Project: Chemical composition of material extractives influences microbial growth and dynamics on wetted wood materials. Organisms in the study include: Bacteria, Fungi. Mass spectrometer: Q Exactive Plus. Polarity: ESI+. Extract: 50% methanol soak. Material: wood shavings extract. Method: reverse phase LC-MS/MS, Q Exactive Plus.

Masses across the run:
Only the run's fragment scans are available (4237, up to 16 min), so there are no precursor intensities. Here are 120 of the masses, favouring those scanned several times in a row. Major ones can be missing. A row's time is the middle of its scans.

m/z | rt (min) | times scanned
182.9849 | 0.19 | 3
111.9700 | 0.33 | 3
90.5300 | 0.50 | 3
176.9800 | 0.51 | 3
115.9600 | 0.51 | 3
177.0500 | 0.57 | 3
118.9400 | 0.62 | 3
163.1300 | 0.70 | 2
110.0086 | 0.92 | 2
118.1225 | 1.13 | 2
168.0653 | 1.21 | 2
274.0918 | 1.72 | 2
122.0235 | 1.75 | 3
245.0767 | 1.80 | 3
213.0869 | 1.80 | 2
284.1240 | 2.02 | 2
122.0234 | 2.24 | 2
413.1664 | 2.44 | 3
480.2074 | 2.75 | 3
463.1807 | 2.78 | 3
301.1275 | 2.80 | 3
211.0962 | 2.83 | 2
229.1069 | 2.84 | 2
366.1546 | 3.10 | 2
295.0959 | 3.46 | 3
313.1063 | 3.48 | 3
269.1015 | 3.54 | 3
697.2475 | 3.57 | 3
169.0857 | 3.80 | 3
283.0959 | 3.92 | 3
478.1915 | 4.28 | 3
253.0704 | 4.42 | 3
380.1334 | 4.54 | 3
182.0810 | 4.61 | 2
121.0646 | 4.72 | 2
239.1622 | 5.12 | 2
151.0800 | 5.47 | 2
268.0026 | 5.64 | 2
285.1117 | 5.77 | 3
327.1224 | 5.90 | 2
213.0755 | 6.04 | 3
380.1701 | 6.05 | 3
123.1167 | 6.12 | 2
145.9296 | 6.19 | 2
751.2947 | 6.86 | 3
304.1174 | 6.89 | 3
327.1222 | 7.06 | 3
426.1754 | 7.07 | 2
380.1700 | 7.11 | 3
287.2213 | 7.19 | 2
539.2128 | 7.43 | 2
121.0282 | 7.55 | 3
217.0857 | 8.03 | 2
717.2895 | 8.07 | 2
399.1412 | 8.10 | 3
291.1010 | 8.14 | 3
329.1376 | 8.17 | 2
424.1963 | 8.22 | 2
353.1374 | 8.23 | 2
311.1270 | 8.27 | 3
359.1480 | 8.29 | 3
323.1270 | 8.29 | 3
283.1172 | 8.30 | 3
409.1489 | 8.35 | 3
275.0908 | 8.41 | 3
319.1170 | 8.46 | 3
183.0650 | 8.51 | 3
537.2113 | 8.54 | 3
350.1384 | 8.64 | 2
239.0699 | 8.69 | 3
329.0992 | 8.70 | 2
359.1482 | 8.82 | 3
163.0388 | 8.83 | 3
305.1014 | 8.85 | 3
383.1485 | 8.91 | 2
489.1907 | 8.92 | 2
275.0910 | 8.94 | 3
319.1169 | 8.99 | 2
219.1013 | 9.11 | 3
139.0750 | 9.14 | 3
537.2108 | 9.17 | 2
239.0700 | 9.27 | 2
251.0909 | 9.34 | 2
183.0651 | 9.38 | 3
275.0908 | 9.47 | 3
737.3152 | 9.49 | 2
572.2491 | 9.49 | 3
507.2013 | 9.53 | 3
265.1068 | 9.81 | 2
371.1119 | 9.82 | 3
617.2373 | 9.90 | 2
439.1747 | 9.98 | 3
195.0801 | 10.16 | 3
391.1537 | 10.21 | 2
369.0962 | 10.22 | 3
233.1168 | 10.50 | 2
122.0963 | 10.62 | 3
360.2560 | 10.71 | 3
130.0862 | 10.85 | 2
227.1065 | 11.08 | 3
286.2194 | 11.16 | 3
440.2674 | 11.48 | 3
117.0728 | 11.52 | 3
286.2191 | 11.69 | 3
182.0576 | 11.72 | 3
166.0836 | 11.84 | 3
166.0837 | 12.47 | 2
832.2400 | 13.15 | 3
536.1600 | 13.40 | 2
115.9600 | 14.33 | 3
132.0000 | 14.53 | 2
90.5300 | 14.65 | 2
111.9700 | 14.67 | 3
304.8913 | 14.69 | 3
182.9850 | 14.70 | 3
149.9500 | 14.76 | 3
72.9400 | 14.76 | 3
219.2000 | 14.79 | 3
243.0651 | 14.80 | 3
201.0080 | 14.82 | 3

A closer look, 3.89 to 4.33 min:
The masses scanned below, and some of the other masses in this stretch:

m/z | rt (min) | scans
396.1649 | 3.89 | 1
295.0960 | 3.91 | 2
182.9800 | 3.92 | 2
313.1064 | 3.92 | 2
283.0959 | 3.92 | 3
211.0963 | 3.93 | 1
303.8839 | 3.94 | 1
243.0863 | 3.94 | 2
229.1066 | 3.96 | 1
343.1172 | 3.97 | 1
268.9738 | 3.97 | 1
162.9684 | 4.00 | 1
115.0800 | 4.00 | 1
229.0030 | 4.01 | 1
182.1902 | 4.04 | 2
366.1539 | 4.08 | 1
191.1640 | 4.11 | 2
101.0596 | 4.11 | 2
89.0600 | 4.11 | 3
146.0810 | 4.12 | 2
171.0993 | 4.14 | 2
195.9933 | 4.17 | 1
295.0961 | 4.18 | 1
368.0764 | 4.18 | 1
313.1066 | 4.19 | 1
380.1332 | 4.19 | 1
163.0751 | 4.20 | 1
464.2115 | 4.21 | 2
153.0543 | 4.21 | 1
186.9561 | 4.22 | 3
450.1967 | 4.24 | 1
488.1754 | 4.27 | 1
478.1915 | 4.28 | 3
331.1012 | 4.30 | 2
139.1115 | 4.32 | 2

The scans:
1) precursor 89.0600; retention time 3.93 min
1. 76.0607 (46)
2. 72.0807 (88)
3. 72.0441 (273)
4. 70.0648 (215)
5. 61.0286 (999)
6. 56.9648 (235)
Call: Mass differences fit C2H4 to 61.0286. Fragments with one fitting formula: 61.0286 C2H5O2+.

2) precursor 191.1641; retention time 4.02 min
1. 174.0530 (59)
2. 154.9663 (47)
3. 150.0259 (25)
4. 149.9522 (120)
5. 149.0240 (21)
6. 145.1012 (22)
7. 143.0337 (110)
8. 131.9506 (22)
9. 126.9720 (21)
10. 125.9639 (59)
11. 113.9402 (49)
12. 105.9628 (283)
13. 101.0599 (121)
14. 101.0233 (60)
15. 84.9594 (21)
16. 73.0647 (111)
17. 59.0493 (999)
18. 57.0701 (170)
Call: C10H23O3+; most likely C10H22O3 as [M+H]+. No structure assigned. Confidence 0.80. Class: Organooxygen compounds.
Peak assignments:
- 57.0701: C4H9+
- 59.0493: C3H7O+
- 73.0647: C4H9O+
- 101.0599: C5H9O2+
Ranked candidates for C10H22O3 [M+H]+:
- 1-(1-butoxypropan-2-yloxy)propan-2-ol, CCCCOCC(C)OCC(C)O 0.18
- 2-(2-butoxypropoxy)propan-1-ol, CCCCOC(C)COC(C)CO 0.05
- not listed 0.77

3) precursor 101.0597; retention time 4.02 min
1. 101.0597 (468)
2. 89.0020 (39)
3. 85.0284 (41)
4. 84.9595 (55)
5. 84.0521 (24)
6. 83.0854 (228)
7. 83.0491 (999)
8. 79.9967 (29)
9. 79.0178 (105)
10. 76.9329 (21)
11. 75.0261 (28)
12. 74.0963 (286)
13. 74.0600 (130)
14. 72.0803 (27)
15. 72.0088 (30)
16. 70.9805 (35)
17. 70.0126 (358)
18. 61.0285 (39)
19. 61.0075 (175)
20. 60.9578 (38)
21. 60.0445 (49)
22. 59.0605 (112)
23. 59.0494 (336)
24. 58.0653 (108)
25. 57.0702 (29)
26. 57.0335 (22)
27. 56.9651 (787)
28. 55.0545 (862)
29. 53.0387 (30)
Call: C5H9O2+; most likely C5H8O2 as [M+H]+. No structure assigned.

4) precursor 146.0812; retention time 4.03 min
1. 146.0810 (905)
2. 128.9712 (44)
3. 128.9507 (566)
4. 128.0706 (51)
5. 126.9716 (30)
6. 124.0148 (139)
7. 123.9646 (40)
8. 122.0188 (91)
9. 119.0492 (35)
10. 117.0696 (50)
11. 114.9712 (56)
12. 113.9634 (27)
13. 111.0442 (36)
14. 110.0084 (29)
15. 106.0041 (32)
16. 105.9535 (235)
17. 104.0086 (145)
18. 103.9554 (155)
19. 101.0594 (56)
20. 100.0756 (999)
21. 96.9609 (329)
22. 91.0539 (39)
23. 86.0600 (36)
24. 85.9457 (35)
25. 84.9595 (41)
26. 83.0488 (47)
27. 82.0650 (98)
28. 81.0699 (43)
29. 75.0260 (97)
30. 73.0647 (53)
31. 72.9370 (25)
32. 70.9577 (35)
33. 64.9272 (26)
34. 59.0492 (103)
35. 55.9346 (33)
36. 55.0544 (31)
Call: C6H12NO3+; most likely C6H11NO3 as [M+H]+. No structure assigned.

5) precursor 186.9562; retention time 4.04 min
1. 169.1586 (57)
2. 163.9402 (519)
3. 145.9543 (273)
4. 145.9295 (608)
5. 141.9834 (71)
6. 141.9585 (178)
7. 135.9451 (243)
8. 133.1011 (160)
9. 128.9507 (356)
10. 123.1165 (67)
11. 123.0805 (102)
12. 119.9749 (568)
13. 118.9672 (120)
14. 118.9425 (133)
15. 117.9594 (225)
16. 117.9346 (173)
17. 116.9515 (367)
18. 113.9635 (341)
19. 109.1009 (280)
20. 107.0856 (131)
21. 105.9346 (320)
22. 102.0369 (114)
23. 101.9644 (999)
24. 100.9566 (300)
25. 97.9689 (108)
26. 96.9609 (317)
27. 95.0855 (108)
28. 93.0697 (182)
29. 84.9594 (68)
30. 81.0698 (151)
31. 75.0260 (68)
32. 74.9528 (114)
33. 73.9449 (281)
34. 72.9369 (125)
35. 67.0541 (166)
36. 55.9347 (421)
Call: Likely inorganic or metal-containing ion. Confidence 0.80.

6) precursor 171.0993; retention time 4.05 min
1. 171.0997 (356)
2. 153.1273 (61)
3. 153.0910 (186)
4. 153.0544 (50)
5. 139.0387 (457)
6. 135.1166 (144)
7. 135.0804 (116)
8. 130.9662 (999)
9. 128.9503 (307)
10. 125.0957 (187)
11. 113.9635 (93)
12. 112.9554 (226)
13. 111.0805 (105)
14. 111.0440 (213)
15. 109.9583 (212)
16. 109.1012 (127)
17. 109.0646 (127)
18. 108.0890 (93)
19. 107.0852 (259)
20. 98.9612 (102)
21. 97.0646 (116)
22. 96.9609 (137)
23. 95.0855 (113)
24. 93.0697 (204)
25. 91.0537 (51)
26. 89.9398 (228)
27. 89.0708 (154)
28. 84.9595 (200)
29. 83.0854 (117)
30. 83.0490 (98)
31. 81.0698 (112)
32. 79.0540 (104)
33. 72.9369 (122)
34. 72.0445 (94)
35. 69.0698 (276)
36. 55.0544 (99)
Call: Fragments with one fitting formula: 107.0852 C8H11+.

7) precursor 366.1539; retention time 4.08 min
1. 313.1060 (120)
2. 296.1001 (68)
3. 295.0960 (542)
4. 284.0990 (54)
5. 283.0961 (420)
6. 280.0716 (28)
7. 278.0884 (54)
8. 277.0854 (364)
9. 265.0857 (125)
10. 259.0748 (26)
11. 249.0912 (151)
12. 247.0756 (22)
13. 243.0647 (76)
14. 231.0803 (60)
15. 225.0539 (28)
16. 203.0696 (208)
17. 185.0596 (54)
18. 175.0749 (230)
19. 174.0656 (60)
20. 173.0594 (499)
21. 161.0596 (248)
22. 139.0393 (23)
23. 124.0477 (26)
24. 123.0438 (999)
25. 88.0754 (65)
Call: [M+NH4]+ of C18H20O7; a weak lead is 3,3'-bisdemethyltanegool, OCC1C(c2ccc(O)c(O)c2)OCC1C(O)c1ccc(O)c(O)c1 or something close to it. Confidence 0.50.
Peak assignments:
- 123.0438: C7H7O2+
- 161.0596: C10H9O2+
- 173.0594: C11H9O2+
- 175.0749: C11H11O2+
- 185.0596: C12H9O2+
- 203.0696: C12H11O3+
- 231.0803: C17H11O+
- 249.0912: C17H13O2+
- 265.0857: C17H13O3+
- 277.0854: C18H13O3+
- 283.0961: C17H15O4+
- 295.0960: C18H15O4+
- 313.1060: C18H17O5+
Ranked candidates for C18H20O7 [M+NH4]+:
- 3,3'-bisdemethyltanegool, OCC1C(c2ccc(O)c(O)c2)OCC1C(O)c1ccc(O)c(O)c1 0.29
- not listed 0.71

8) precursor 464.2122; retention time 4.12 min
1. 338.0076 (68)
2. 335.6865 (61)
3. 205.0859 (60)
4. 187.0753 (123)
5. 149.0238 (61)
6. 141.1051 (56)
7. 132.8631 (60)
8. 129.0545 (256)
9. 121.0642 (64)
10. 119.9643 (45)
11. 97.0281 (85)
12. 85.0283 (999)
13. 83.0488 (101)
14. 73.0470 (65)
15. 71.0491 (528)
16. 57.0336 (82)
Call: C20H34NO11+; most likely C20H30O11 as [M+NH4]+. No structure assigned. Confidence 0.98.
Peak assignments:
- 57.0336: C3H5O+
- 71.0491: C4H7O+
- 83.0488: C5H7O+
- 85.0283: C4H5O2+
- 97.0281: C5H5O2+
- 121.0642: C8H9O+
- 129.0545: C6H9O3+
- 149.0238: C8H5O3+
- 187.0753: C12H11O2+
- 205.0859: C12H13O3+
Ranked candidates for C20H30O11 [M+NH4]+:
- crosatoside B, CC1OC(OC2C(OCCc3ccc(O)cc3)OC(CO)C(O)C2O)C(O)C(O)C1O 0.07
- CC1OC(OCC2OC(Oc3ccc(CCO)cc3)C(O)C(O)C2O)C(O)C(O)C1O 0.04
- not listed 0.89

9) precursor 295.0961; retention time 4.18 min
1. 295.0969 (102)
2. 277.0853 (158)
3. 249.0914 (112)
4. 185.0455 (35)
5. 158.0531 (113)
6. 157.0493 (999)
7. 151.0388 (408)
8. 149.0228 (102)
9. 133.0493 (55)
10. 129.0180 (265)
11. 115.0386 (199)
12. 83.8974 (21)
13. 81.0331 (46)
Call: Best ion formula, uncertain: C18H15O4+. Another ion of the same compound would help confirm this. Confidence 0.84.
Peak assignments:
- 81.0331: C5H5O+
- 115.0386: C5H7O3+
- 129.0180: C5H5O4+
- 149.0228: C8H5O3+
- 151.0388: C8H7O3+
- 157.0493: C7H9O4+
- 249.0914: C17H13O2+
- 277.0853: C18H13O3+
- 295.0969: precursor

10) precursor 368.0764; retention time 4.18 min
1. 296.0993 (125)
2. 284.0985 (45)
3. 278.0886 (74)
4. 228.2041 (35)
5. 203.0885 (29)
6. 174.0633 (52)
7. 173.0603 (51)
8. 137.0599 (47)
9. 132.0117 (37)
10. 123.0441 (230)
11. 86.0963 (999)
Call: Fragments with one fitting formula: 86.0963 C5H12N+. Candidate ion formulas, none certain: C11H20N3O7P2+ 0.12.

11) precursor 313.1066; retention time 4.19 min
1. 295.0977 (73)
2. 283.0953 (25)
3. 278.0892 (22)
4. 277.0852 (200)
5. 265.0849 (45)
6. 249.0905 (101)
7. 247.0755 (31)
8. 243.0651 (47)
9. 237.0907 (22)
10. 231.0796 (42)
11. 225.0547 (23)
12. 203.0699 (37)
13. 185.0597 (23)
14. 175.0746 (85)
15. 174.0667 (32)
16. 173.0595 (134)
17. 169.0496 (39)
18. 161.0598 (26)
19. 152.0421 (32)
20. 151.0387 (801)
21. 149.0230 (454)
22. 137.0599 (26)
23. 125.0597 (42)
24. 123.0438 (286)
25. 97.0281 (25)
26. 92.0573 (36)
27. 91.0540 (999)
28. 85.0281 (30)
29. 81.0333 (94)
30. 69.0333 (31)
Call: C18H17O5+; most likely C18H16O5 as [M+H]+. No structure assigned. Confidence 0.83.
Peak assignments:
- 81.0333: C5H5O+
- 91.0540: C7H7+
- 123.0438: C7H7O2+
- 125.0597: C7H9O2+
- 149.0230: C8H5O3+
- 151.0387: C8H7O3+
- 173.0595: C11H9O2+
- 175.0746: C11H11O2+
- 231.0796: C17H11O+
- 243.0651: C14H11O4+
- 249.0905: C17H13O2+
- 265.0849: C17H13O3+
- 277.0852: C18H13O3+
- 295.0977: C18H15O4+

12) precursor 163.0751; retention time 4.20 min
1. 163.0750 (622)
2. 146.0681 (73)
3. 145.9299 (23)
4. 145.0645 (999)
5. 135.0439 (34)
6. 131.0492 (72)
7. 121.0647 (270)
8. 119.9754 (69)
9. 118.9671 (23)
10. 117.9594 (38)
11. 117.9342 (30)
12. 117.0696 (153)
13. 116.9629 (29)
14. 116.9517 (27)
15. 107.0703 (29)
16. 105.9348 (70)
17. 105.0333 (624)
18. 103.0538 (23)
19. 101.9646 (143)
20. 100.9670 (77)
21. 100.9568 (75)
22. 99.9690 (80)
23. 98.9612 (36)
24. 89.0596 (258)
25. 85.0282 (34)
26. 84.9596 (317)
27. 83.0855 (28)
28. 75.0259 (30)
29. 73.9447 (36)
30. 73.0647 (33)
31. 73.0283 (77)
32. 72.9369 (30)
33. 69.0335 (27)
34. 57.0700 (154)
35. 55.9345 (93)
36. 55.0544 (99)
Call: Composition C10H11O2+; not identified further. May be an in-source fragment. Confidence 1.00.
Peak assignments:
- 55.0544: C4H7+
- 73.0283: C3H5O2+
- 105.0333: C7H5O+
- 117.0696: C9H9+
- 121.0647: C8H9O+
- 131.0492: C9H7O+
- 145.0645: C10H9O+
- 163.0750: precursor

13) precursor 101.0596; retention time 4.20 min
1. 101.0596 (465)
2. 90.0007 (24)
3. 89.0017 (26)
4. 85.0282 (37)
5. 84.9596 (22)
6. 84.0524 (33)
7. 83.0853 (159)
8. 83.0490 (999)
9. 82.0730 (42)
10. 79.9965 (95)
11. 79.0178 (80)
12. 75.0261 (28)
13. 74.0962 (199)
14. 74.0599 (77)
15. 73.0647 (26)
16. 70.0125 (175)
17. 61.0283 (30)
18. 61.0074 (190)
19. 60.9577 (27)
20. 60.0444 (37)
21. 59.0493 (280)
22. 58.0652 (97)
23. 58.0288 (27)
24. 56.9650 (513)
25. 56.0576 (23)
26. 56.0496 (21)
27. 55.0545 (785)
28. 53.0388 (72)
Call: C5H9O2+; most likely C5H8O2 as [M+H]+. No structure assigned. Confidence 0.96.
Peak assignments:
- 53.0388: C4H5+
- 55.0545: C4H7+
- 59.0493: C3H7O+
- 83.0490: C5H7O+
- 101.0596: precursor
Ranked candidates for C5H8O2 [M+H]+:
- Acetylacetone, CC(=O)CC(C)=O 0.13
- 4-Oxopentanal, CC(=O)CCC=O 0.11
- Glutaraldehyde, O=CCCCC=O 0.07
- 5-valerolactone, O=C1CCCCO1 0.06
- not listed 0.63

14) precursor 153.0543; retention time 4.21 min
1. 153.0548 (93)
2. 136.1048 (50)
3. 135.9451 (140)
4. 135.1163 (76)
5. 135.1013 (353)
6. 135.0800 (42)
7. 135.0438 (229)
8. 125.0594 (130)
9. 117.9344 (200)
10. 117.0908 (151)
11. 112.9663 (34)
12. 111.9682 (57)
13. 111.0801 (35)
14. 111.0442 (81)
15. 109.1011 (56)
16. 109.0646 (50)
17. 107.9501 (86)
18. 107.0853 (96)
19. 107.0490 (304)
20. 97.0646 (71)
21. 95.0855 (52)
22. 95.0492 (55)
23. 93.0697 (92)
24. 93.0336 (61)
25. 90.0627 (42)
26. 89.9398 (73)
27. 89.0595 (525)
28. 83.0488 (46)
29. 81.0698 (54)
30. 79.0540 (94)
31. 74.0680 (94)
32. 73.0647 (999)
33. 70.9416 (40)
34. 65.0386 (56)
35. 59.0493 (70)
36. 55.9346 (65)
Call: C8H9O3+; most likely C8H8O3 as [M+H]+. No structure assigned.

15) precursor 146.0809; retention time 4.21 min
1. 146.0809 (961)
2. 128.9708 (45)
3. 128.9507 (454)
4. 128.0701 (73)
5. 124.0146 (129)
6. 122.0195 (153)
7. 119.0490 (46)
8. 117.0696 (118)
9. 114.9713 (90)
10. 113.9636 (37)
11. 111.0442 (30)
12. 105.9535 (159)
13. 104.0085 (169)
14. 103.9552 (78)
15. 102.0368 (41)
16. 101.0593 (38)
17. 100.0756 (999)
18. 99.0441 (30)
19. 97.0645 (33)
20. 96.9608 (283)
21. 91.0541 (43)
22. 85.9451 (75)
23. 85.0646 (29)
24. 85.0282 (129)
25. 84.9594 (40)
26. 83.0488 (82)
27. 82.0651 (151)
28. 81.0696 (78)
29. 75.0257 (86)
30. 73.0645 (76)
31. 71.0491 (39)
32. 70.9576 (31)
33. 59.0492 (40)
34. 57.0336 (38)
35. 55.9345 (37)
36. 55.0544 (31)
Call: C6H12NO3+; most likely C6H11NO3 as [M+H]+. No structure assigned.

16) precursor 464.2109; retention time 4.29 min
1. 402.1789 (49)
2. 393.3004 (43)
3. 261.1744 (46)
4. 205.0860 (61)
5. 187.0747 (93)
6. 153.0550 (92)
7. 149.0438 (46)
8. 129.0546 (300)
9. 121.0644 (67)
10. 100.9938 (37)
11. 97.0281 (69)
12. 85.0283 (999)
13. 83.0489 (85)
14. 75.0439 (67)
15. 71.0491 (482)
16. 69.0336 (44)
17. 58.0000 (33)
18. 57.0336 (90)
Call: C20H34NO11+; most likely C20H30O11 as [M+NH4]+. No structure assigned. Confidence 0.98.
Peak assignments:
- 57.0336: C3H5O+
- 69.0336: C4H5O+
- 71.0491: C4H7O+
- 75.0439: C3H7O2+
- 83.0489: C5H7O+
- 85.0283: C4H5O2+
- 97.0281: C5H5O2+
- 121.0644: C8H9O+
- 129.0546: C6H9O3+
- 149.0438: C5H9O5+
- 153.0550: C8H9O3+
- 187.0747: C12H11O2+
- 205.0860: C12H13O3+
Ranked candidates for C20H30O11 [M+NH4]+:
- crosatoside B, CC1OC(OC2C(OCCc3ccc(O)cc3)OC(CO)C(O)C2O)C(O)C(O)C1O 0.07
- CC1OC(OCC2OC(Oc3ccc(CCO)cc3)C(O)C(O)C2O)C(O)C(O)C1O 0.04
- not listed 0.89

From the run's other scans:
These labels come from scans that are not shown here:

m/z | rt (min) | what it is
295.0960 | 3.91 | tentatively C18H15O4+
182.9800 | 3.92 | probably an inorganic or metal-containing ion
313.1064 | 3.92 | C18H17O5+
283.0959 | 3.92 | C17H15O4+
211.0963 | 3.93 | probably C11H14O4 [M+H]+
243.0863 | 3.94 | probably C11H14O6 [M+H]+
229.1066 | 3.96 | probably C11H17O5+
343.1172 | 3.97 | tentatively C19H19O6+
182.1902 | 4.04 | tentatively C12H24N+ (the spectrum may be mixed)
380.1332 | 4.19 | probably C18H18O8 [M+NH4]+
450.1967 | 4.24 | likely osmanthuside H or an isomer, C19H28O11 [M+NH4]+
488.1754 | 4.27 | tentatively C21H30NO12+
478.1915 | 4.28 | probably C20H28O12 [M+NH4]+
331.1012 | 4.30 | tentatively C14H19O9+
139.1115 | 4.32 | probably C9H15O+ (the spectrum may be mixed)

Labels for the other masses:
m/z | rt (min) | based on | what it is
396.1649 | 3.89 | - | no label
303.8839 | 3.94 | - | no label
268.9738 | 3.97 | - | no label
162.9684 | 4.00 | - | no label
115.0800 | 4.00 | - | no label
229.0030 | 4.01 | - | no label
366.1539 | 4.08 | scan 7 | tentatively 3,3'-bisdemethyltanegool or an isomer, C18H20O7 [M+NH4]+
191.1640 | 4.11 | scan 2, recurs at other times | probably C10H22O3 [M+H]+ (perhaps background, or a peak's tail)
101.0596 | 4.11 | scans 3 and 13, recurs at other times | probably C5H8O2 [M+H]+ (perhaps background, or a peak's tail)
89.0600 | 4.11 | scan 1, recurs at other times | no label (perhaps background, or a peak's tail)
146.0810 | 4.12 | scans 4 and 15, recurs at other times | probably C6H11NO3 [M+H]+ (perhaps background, or a peak's tail)
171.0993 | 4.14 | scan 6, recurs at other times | no label (perhaps background, or a peak's tail)
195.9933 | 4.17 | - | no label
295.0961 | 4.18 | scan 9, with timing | probably [M+H-H2O]+ of the molecule that gives 313.1066 (C18H16O5)
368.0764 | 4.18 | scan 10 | no label
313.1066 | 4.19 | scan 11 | probably C18H16O5 [M+H]+
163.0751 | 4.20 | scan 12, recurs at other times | C10H11O2+ (perhaps background, or a peak's tail)
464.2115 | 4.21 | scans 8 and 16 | probably C20H30O11 [M+NH4]+
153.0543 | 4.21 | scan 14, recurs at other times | probably C8H8O3 [M+H]+ (perhaps background, or a peak's tail)
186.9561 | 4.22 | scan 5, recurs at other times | probably an inorganic or metal-containing ion (perhaps background, or a peak's tail)

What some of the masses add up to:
- At 4.19 min, 2 masses probably come from one molecule, C18H16O5: 313.1066 [M+H]+ and 295.0961 [M+H-H2O]+.